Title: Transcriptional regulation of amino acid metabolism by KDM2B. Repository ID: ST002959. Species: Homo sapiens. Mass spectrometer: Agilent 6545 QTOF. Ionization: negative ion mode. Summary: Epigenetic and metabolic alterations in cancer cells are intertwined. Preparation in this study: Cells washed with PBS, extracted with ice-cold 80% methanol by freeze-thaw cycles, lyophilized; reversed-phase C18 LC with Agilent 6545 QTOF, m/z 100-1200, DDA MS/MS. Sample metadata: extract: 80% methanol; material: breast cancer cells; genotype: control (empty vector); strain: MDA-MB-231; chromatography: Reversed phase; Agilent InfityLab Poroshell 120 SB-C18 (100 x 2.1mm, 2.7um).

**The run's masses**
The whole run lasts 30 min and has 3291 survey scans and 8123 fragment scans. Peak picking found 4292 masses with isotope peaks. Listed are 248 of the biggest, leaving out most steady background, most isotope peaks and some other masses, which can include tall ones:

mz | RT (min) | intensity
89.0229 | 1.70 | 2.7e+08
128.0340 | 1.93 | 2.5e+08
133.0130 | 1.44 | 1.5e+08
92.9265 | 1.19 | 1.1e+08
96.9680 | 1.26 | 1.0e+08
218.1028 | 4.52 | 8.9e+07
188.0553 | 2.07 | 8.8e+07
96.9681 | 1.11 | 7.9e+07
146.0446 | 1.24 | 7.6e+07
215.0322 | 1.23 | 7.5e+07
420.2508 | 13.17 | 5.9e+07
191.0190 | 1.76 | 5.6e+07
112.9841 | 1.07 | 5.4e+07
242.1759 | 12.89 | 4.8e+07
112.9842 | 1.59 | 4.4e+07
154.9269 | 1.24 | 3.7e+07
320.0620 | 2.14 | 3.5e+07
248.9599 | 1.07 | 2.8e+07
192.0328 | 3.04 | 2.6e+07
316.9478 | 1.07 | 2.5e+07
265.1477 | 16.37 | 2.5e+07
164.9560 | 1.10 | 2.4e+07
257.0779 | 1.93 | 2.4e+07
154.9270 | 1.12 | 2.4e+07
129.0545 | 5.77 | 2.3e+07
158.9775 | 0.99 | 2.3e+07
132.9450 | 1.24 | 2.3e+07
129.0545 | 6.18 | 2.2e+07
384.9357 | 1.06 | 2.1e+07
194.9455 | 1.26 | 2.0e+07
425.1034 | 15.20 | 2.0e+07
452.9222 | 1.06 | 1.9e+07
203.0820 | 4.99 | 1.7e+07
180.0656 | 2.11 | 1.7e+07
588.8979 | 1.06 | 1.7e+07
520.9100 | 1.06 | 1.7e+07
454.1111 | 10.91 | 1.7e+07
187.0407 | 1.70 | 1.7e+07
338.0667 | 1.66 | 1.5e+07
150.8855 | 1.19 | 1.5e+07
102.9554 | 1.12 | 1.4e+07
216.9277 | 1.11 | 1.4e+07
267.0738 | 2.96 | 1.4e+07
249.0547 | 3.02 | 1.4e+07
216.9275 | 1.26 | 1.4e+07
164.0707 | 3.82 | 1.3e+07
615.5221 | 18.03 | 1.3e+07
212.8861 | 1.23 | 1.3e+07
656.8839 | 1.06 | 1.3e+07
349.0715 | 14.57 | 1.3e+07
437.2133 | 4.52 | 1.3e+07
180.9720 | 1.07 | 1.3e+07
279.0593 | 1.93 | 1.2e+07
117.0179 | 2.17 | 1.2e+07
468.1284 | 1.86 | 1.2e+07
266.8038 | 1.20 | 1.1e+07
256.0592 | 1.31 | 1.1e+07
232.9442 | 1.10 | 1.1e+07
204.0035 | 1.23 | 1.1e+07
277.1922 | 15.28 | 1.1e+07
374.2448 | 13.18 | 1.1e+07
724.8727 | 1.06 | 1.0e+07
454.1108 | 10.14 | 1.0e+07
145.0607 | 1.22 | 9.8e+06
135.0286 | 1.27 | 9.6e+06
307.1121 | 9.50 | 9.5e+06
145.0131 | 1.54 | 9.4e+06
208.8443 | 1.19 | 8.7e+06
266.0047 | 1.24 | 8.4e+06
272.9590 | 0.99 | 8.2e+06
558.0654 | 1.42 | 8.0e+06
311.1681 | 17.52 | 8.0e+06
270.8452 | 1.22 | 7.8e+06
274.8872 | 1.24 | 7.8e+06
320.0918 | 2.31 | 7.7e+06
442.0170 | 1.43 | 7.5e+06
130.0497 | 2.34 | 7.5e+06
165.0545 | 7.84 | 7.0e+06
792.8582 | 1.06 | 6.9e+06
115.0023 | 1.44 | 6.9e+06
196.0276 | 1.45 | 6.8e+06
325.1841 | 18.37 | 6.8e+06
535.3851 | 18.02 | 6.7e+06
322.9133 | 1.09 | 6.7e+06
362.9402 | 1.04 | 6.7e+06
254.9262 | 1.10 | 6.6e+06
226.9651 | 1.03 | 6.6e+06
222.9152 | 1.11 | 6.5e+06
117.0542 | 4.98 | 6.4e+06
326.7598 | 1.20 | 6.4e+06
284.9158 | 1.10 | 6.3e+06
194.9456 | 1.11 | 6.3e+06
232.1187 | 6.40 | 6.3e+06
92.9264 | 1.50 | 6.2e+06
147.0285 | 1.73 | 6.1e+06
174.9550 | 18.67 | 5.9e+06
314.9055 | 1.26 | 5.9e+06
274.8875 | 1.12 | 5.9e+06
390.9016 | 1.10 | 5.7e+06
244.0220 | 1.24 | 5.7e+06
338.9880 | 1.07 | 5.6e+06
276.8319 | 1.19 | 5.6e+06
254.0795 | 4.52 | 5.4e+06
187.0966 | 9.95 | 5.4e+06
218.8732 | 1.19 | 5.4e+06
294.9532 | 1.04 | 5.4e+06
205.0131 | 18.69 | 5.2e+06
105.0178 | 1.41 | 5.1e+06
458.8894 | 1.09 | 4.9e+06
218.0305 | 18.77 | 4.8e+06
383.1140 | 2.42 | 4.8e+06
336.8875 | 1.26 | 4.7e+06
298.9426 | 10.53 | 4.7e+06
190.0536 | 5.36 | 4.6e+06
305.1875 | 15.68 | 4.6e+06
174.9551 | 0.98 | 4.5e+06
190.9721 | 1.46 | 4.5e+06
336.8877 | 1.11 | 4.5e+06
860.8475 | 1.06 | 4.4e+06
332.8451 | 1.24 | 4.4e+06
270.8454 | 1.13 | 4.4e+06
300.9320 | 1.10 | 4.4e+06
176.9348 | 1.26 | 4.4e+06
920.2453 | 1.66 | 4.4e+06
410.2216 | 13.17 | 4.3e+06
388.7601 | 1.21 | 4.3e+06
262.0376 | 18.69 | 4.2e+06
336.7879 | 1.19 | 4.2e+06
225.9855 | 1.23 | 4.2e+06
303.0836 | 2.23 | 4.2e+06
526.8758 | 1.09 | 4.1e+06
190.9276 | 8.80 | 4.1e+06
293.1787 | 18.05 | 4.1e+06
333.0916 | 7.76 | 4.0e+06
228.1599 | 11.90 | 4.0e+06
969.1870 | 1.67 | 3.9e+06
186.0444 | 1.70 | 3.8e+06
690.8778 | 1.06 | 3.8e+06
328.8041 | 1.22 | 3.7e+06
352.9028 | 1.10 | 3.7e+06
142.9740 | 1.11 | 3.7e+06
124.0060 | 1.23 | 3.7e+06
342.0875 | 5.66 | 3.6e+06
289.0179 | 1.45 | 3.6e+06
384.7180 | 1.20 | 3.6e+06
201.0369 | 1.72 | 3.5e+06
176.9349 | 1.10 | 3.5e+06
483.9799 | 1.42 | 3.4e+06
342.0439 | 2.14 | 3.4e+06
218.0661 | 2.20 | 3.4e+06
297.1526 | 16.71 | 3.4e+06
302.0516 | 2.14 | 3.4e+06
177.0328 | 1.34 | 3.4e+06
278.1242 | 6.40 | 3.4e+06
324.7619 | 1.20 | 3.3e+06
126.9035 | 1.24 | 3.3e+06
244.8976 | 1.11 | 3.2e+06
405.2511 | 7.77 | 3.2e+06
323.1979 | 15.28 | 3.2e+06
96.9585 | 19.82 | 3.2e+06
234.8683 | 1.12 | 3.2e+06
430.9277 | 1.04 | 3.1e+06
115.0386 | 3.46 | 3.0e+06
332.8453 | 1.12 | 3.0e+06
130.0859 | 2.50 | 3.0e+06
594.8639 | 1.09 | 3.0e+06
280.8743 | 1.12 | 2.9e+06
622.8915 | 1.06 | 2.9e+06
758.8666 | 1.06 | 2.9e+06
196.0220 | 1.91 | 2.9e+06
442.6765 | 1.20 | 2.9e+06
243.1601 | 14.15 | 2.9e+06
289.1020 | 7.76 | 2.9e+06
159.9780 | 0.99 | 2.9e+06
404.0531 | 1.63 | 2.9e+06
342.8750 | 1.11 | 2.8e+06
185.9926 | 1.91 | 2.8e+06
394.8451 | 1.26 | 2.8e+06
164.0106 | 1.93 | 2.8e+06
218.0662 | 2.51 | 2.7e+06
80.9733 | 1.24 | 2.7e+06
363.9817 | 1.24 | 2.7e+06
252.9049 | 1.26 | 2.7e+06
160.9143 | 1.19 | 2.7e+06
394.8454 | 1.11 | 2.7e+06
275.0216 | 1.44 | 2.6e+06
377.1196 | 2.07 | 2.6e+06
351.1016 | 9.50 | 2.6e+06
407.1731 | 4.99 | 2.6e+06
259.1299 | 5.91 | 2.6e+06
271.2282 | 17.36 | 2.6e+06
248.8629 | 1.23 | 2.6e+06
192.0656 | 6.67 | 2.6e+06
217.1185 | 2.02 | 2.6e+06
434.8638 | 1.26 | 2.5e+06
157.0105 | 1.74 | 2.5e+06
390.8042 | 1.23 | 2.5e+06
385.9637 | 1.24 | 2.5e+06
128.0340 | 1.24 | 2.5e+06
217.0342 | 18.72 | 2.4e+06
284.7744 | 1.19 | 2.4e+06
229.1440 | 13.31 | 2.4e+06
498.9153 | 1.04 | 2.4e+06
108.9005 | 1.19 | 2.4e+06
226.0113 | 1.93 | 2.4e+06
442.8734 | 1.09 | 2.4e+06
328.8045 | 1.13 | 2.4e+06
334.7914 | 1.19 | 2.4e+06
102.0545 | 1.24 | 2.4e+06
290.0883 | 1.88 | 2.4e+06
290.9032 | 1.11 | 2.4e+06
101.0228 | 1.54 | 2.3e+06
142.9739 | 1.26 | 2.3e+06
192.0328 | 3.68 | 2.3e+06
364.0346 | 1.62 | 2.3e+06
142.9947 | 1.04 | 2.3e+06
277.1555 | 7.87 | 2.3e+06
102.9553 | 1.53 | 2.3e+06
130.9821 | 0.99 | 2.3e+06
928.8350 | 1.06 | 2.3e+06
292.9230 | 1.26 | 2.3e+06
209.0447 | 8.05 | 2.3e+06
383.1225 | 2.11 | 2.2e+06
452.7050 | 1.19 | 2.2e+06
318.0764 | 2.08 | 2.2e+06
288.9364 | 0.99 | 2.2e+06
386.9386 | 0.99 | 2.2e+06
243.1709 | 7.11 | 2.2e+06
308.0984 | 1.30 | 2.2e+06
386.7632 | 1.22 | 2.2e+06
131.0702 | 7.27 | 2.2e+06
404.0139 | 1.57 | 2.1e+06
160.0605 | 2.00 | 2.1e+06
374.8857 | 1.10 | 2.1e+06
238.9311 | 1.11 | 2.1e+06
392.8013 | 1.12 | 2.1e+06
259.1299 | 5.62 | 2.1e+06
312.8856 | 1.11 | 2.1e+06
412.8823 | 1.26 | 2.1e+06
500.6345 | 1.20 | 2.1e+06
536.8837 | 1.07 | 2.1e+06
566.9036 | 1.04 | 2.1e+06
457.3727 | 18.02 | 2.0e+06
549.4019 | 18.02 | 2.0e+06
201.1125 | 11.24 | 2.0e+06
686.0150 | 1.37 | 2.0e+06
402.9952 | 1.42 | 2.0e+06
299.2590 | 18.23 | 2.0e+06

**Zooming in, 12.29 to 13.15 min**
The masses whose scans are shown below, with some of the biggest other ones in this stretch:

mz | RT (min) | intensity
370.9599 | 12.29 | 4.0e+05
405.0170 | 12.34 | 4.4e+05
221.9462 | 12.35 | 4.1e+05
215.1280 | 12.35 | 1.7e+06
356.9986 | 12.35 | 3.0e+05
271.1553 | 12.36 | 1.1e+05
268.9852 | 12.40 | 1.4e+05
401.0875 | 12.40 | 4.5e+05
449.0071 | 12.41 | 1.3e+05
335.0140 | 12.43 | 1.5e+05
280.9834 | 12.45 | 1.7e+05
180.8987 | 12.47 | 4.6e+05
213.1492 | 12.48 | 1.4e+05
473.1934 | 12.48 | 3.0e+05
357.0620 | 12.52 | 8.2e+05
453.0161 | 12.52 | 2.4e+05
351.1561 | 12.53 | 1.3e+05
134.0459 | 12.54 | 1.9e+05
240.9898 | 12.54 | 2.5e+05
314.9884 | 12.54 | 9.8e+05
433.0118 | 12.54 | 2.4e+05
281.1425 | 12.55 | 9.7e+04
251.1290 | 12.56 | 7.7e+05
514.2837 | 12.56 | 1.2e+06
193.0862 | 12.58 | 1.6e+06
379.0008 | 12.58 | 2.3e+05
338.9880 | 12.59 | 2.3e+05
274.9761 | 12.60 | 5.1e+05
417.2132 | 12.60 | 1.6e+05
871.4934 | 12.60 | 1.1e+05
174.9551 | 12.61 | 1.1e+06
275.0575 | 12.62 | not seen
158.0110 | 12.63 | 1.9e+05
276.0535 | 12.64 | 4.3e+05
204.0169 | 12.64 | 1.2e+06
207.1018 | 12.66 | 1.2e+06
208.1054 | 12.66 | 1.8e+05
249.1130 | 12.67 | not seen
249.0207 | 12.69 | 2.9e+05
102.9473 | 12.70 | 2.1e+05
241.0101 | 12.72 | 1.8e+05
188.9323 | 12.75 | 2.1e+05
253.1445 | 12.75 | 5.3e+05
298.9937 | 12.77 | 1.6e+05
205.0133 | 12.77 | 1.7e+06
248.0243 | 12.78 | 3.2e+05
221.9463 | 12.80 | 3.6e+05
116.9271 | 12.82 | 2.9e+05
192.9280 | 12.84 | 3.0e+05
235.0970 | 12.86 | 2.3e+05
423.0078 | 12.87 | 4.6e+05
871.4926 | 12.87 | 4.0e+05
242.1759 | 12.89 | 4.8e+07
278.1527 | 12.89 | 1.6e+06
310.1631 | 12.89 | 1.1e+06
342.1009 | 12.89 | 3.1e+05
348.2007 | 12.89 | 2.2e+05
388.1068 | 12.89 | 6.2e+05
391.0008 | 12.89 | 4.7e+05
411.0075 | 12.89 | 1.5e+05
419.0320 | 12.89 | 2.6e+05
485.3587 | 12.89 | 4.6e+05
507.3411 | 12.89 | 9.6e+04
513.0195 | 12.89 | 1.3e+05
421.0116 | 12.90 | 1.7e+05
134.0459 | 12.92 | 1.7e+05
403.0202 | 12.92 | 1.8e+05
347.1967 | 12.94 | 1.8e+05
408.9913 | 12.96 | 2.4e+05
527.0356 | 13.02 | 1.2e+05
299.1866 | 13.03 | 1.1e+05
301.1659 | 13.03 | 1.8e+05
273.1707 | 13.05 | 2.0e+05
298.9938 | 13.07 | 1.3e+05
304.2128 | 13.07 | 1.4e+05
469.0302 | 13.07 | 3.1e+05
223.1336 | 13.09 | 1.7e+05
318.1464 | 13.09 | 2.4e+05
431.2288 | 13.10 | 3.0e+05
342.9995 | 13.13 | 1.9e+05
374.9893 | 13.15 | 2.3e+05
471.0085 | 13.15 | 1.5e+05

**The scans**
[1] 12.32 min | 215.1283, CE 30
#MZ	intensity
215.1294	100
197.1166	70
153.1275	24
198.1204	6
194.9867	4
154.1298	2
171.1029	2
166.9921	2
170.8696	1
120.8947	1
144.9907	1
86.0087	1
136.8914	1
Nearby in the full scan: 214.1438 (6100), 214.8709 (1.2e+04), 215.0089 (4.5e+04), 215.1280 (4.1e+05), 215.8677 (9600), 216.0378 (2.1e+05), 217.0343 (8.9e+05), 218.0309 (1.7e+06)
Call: Precursor loses H2O to 197.1166. Candidate ion formulas, none certain: C11H19O4- 0.93. If right, neutral C11H20O4, [M-H]-. Assuming C11H19O4-: assigned product ions: 197.1166 C11H17O3-, 153.1275 C10H17O-. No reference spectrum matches.

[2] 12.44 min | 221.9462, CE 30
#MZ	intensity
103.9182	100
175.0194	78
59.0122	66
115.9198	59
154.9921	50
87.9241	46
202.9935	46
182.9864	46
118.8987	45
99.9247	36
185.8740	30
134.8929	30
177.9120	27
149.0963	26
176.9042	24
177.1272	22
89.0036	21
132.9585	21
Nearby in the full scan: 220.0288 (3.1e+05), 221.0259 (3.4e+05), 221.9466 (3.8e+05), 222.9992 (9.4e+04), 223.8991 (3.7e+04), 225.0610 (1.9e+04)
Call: Likely inorganic or metal-containing ion. Estimated probability 0.80.

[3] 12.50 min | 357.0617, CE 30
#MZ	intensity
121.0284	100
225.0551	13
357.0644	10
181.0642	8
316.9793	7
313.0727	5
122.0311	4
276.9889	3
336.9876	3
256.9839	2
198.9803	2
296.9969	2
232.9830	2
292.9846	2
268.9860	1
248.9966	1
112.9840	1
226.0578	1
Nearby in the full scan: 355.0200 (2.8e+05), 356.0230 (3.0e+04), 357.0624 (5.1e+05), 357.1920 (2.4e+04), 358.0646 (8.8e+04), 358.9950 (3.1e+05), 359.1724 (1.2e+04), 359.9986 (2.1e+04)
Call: Candidate ion formulas, none certain: C10H19N2O8P2- 0.53. If right, neutral C10H20N2O8P2, [M-H]-. Assuming C10H19N2O8P2-: fragments: 225.0551 C6H15N2O3P2-, 121.0284 C7H5O2-. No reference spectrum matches.

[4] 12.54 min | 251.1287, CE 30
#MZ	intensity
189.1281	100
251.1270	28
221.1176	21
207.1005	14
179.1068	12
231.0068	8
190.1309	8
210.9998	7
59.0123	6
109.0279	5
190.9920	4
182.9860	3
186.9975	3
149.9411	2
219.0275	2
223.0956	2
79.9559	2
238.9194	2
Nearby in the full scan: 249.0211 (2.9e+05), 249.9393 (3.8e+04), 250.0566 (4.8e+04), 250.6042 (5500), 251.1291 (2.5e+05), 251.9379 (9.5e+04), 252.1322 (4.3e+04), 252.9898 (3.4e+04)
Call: Likely formula C14H20O4 ([M-H]-, ion C14H19O4-).

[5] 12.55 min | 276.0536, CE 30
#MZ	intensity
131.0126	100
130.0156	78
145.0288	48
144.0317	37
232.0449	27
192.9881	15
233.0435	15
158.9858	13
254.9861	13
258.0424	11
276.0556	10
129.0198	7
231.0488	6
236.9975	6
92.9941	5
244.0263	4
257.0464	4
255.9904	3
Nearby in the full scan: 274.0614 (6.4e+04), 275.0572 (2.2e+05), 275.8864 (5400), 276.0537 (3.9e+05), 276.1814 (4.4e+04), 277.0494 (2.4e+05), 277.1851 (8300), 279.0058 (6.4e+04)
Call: Candidate ion formulas, none certain: C13H11ClN3O2- 0.23. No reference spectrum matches.

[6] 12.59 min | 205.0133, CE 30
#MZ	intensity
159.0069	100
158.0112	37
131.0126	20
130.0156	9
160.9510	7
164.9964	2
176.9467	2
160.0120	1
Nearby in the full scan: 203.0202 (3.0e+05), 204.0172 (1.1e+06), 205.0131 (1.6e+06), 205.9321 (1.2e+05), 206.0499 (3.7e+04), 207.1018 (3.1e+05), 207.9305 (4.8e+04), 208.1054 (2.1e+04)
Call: Best ion formula, uncertain: C10H5O5-. Another ion of the same compound would help confirm this. Estimated probability 0.74.

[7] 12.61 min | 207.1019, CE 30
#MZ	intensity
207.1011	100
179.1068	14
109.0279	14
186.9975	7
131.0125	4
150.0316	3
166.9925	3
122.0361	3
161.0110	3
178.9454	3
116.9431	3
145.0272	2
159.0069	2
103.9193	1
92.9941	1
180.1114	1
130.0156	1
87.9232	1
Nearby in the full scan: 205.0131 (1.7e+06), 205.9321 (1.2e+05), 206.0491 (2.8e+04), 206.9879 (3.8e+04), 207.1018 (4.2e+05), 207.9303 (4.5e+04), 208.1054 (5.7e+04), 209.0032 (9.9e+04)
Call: Best ion formula, uncertain: C12H15O3-. Estimated probability 0.83.
Fragment ions: 207.1011 precursor; 179.1068 C11H15O2- loss of CO; 150.0316 C8H6O3-•; 122.0361 C7H6O2-•; 109.0279 C6H5O2- loss of C6H10O
Chance of each structure for C12H16O3 [M-H]-: 2,4-dihydroxy-6-pentylbenzaldehyde, CCCCCc1cc(O)cc(O)c1C=O: 9%; CCCCCc1c(O)ccc(O)c1C=O (in silico): 8%; 1-(2,3-dihydroxyphenyl)hexan-1-one, CCCCCC(=O)c1cccc(O)c1O: 5%; 2,5-dihydroxy-4-(3-methylbutyl)benzaldehyde, CC(C)CCc1cc(O)c(C=O)cc1O: 3%; none of these: 75%

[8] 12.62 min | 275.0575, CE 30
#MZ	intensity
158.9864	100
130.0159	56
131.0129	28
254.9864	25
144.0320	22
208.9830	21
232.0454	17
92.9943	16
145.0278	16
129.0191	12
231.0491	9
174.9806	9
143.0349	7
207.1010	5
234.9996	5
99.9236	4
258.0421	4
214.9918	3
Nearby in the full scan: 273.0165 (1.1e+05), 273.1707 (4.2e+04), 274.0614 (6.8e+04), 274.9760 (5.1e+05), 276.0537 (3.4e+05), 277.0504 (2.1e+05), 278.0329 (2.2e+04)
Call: Likely nickel adduct ion: NiC12H15N3O-. Estimated probability 0.51.

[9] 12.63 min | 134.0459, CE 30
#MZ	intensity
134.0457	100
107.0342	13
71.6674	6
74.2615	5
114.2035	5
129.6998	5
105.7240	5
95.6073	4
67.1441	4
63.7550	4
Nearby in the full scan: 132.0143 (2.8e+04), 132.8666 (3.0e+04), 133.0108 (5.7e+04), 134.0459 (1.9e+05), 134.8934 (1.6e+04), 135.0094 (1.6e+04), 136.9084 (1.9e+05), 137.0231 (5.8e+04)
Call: Best ion formula, uncertain: C4H8NO4-. A better scan would help confirm this.

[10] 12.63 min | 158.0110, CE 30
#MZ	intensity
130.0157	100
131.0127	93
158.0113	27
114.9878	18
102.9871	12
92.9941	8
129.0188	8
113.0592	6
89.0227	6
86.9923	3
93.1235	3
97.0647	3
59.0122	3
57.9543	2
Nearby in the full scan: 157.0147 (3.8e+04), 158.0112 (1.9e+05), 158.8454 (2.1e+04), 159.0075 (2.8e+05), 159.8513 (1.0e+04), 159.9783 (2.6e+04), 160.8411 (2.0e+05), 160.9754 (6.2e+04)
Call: Precursor loses CO to 130.0157. No formula scored well. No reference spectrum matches.

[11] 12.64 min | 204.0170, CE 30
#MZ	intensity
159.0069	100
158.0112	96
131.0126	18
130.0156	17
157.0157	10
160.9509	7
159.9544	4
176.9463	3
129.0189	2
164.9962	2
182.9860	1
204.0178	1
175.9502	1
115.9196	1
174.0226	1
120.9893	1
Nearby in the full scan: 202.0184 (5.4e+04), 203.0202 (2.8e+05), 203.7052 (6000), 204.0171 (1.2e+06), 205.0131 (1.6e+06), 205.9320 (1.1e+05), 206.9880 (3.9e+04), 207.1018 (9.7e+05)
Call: Precursor loses CH2O2 to 158.0112, C2H2O3 to 130.0156. No formula scored well. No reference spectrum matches.

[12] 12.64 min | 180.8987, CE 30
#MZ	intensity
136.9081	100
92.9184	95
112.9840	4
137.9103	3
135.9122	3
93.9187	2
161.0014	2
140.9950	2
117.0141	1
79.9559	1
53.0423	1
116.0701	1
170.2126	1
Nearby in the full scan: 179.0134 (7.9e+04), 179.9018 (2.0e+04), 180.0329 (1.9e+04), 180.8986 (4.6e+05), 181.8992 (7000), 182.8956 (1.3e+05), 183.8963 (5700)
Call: Likely inorganic or metal-containing ion. Estimated probability 0.80.

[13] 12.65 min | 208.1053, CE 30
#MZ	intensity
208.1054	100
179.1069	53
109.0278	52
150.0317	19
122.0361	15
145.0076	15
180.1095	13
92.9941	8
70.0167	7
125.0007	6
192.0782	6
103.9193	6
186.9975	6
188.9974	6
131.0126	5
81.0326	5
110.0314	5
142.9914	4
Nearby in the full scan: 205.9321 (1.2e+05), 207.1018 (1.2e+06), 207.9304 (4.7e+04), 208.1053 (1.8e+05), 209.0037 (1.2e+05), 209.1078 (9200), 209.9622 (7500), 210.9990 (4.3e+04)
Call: Best ion formula, uncertain: C12H15O3-. What was isolated is the M+1 isotope of that ion. Estimated probability 0.69.

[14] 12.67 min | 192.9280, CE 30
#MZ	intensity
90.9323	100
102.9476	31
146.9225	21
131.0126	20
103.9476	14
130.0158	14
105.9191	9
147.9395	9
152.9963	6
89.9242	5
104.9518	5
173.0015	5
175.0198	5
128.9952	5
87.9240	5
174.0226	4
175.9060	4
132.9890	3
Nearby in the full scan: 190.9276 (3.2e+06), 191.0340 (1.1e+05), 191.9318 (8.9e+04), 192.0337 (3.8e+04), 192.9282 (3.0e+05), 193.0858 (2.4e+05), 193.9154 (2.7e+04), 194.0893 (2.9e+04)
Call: Likely inorganic or metal-containing ion. Estimated probability 0.80.

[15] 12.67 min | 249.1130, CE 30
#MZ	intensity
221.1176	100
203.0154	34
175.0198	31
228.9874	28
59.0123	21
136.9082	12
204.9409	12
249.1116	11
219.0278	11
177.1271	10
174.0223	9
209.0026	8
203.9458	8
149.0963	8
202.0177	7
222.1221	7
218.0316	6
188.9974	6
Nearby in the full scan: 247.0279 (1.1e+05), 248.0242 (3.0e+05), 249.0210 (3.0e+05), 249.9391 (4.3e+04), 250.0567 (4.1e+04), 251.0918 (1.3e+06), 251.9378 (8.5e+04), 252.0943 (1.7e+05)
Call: Likely formula C14H18O4 ([M-H]-, ion C14H17O4-). Much of the strong signal is not assigned to this ion.

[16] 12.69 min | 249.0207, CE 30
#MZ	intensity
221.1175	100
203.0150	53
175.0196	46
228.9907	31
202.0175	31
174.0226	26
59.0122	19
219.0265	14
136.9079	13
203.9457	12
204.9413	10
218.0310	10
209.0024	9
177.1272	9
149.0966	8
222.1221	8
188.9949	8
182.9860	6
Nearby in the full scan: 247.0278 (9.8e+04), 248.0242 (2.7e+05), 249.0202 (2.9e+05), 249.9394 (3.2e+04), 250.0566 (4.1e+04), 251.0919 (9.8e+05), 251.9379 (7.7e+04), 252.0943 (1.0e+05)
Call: Precursor loses C2H2O3 to 175.0196. No formula scored well. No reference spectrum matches.

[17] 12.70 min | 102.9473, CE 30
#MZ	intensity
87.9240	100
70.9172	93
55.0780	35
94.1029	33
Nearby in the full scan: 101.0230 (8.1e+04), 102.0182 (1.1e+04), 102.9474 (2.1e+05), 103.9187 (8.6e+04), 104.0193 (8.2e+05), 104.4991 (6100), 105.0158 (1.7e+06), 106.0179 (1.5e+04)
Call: Likely inorganic or metal-containing ion. Estimated probability 0.65.

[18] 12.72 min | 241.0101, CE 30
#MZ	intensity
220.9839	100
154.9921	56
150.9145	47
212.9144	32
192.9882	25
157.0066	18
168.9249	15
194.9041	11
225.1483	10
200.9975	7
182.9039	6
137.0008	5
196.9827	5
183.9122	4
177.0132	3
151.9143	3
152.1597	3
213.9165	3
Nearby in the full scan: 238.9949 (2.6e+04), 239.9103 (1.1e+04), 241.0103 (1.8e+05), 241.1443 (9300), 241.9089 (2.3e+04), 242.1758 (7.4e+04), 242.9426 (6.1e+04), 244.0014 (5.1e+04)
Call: Best ion formula, uncertain: C6H4F7O2-. This spectrum alone may not be enough to confirm it.

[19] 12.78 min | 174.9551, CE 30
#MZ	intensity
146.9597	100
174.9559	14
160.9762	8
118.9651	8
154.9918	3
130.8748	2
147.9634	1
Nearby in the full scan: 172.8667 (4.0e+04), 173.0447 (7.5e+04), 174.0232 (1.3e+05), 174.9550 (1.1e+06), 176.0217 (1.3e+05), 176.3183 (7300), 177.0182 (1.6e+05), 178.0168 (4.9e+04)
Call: Likely calcium adduct ion: CaC3H3O6-. Estimated probability 0.89.

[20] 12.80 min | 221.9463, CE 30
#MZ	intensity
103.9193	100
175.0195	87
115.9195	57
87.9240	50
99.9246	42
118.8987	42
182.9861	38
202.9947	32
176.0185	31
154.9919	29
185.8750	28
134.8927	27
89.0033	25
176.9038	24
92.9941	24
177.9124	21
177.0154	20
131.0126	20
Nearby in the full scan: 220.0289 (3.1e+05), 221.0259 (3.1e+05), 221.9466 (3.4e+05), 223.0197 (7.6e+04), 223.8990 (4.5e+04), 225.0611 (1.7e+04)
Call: Likely inorganic or metal-containing ion. Estimated probability 0.80.

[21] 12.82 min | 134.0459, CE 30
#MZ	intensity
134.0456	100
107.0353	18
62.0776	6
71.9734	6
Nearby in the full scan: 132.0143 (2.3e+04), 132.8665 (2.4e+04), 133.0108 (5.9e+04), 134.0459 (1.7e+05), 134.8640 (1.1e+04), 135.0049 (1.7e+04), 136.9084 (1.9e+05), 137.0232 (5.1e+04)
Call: Best ion formula, uncertain: C4H8NO4-. A better scan would help confirm this.

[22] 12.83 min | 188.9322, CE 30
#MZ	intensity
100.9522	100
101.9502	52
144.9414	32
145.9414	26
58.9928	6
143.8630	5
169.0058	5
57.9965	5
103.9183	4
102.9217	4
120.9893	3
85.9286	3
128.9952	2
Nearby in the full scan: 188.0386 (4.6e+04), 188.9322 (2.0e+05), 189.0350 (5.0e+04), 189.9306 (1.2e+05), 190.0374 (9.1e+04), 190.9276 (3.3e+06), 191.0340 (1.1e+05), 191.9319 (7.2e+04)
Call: Likely inorganic or metal-containing ion. Estimated probability 0.80.

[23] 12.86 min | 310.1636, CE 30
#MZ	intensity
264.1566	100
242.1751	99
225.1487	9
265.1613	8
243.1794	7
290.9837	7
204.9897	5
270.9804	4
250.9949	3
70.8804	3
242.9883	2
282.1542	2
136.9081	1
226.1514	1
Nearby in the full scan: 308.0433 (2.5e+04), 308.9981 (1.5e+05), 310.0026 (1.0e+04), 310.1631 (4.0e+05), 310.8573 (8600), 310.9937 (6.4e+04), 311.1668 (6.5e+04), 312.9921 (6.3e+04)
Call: Ion formula C14H25NNaO5-; adduct and structure open. Estimated probability 0.98. Likely class: Fatty Acyls. Another ion of the same compound would help confirm this.
Fragment ions: 264.1566 C13H23NNaO3- loss of CH2O2; 242.1751 C13H24NO3- loss of CHNaO2; 225.1487 C13H21O3- loss of CH4NNaO2

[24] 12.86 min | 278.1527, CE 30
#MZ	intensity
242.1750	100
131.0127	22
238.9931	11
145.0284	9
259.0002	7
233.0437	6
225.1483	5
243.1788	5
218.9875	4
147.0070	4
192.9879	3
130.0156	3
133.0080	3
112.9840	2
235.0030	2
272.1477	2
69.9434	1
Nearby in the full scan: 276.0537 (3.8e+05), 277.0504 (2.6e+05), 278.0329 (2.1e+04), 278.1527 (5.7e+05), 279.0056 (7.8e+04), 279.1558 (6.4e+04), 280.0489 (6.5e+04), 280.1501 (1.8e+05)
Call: Likely formula C13H25NO3 ([M+Cl]-, ion C13H25ClNO3-). Estimated probability 0.93. Likely class: Fatty Acyls. Another ion of the same compound would help confirm this.
Fragment ions: 242.1750 C13H24NO3- loss of HCl

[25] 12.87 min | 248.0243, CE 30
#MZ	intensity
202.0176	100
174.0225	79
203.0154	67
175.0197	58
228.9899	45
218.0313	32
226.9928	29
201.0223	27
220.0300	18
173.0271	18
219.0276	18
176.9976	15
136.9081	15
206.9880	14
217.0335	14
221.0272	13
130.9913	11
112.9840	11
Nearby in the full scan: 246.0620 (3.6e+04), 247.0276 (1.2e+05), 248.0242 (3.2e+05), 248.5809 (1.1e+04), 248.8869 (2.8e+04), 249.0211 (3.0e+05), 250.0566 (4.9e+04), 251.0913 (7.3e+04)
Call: Precursor loses CH2O2 to 202.0176, C2H2O3 to 174.0225. No formula scored well. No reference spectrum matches.

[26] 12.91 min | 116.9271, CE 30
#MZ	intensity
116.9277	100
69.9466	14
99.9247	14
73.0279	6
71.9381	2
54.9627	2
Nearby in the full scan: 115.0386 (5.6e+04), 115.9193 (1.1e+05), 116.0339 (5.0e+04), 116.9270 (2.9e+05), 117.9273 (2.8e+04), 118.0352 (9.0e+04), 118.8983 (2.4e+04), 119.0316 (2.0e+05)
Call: Likely inorganic or metal-containing ion. Estimated probability 0.65.

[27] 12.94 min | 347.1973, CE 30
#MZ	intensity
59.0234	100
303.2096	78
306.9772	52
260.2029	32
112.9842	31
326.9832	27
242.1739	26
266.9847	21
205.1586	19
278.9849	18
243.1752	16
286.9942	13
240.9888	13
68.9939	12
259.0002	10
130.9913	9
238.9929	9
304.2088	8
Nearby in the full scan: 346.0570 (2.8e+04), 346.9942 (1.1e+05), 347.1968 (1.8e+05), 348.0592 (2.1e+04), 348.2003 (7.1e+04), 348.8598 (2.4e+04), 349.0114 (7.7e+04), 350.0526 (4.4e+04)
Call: Best ion formula, uncertain: C19H27N2O4-. Much of the strong signal is not assigned to this ion.

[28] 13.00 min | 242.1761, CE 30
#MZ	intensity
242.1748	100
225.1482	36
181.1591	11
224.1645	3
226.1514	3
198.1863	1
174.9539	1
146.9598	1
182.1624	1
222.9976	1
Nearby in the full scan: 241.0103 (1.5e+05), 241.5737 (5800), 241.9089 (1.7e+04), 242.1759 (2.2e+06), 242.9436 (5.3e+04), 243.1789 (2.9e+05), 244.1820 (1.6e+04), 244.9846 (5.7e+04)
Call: Comes out with scan 24, and the two masses fit one molecule, C13H25NO3, as [M+Cl]- there and [M-H]- here. The ion is then C13H24NO3-.
Fragment ions: 242.1748 precursor; 225.1482 C13H21O3- loss of NH3; 224.1645 C13H22NO2- loss of H2O; 181.1591 C12H21O- loss of CH3NO2

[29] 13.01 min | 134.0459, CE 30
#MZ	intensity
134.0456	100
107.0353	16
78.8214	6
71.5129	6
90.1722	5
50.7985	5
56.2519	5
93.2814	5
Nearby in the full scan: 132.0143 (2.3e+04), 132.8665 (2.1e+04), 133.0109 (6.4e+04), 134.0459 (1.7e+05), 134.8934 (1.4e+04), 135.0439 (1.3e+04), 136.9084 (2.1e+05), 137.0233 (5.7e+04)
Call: Best ion formula, uncertain: C4H8NO4-. A better scan would help confirm this.

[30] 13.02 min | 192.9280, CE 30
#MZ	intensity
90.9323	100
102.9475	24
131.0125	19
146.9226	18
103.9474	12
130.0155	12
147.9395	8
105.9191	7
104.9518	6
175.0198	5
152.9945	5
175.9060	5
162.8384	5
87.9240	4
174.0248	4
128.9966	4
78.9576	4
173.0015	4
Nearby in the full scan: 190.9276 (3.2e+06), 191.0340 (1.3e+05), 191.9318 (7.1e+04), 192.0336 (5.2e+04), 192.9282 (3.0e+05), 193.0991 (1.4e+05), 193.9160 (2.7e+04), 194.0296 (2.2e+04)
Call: Likely inorganic or metal-containing ion. Estimated probability 0.80.

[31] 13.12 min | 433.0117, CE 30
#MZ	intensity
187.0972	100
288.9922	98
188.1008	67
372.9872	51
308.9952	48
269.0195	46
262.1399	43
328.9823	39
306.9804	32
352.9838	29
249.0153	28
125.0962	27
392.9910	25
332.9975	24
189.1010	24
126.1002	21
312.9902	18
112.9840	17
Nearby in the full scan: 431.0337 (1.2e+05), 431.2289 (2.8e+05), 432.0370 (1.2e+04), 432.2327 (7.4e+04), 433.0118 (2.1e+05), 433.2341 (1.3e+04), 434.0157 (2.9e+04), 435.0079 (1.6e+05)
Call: Precursor loses C2H4O2 to 372.9872. No formula scored well. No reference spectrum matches.

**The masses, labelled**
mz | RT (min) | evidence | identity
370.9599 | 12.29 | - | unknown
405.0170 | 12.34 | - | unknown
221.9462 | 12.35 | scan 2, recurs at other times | probably an inorganic or metal-containing ion (perhaps background, or a peak's tail)
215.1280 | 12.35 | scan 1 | unknown
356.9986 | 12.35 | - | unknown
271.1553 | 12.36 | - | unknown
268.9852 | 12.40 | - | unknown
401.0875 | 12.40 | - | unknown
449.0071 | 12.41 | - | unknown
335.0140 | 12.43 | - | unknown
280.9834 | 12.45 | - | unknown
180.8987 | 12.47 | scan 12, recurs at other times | probably an inorganic or metal-containing ion (perhaps background, or a peak's tail)
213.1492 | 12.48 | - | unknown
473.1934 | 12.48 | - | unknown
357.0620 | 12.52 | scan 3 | unknown
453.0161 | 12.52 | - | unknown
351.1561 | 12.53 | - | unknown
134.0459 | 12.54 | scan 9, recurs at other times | tentatively C4H8NO4- (perhaps background, or a peak's tail)
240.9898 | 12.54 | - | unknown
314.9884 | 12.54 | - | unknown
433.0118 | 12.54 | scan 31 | unknown
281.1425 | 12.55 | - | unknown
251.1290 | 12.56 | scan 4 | probably C14H20O4 [M-H]-
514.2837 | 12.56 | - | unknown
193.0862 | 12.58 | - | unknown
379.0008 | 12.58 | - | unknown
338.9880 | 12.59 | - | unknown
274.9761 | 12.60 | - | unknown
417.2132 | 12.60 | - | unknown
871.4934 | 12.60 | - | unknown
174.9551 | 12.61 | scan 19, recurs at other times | probably a calcium adduct ion (perhaps background, or a peak's tail)
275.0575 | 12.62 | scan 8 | probably a nickel adduct ion (not in the survey scan, so doubtful)
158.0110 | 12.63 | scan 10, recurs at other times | unknown (perhaps background, or a peak's tail)
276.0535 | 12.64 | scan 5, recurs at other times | unknown (perhaps background, or a peak's tail)
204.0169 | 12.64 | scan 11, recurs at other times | unknown (perhaps background, or a peak's tail)
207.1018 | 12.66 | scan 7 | tentatively C12H15O3-
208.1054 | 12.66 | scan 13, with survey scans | probably an isotope peak of 207.1018
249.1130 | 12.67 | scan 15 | probably C14H18O4 [M-H]- (the spectrum may be mixed) (not in the survey scan, so doubtful)
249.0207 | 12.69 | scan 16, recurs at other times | unknown (perhaps background, or a peak's tail)
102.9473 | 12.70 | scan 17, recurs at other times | probably an inorganic or metal-containing ion (perhaps background, or a peak's tail)
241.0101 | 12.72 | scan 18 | tentatively C6H4F7O2-
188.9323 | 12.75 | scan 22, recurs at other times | probably an inorganic or metal-containing ion (perhaps background, or a peak's tail)
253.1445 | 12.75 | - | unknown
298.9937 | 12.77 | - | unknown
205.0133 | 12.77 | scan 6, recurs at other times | tentatively C10H5O5- (perhaps background, or a peak's tail)
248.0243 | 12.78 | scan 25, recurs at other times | unknown (perhaps background, or a peak's tail)
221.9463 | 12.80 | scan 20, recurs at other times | probably an inorganic or metal-containing ion (perhaps background, or a peak's tail)
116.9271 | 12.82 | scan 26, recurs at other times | probably an inorganic or metal-containing ion (perhaps background, or a peak's tail)
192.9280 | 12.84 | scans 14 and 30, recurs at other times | probably an inorganic or metal-containing ion (perhaps background, or a peak's tail)
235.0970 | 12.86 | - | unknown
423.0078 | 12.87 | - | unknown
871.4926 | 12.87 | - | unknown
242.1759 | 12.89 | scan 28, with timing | probably [M-H]- of the molecule that gives 278.1527 (C13H25NO3)
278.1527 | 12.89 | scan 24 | probably C13H25NO3 [M+Cl]-
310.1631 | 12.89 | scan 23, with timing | probably [M-H+HCOONa]- of the molecule that gives 278.1527 (C13H25NO3)
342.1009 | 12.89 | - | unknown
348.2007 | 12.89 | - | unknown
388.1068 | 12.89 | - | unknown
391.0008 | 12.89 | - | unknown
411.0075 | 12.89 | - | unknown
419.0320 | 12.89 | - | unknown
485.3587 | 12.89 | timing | probably [2M-H]- of the molecule that gives 278.1527 (C13H25NO3)
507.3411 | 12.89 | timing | probably [2M+Na-2H]- of the molecule that gives 278.1527 (C13H25NO3)
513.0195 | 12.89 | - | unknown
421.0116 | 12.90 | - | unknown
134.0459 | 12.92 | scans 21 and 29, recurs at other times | tentatively C4H8NO4- (perhaps background, or a peak's tail)
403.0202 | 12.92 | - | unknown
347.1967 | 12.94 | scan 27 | tentatively C19H27N2O4- (the spectrum may be mixed)
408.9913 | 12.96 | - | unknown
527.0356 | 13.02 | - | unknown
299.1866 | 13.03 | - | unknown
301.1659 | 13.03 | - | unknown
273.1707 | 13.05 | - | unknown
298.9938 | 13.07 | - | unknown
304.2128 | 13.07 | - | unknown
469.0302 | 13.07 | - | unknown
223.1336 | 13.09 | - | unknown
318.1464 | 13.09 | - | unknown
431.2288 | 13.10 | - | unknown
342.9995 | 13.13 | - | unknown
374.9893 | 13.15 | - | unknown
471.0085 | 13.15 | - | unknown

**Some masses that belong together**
- At 12.89 min, 5 masses probably come from one molecule, C13H25NO3: 278.1527 [M+Cl]-, 242.1759 [M-H]-, 310.1631 [M-H+HCOONa]-, 485.3587 [2M-H]- and 507.3411 [2M+Na-2H]-.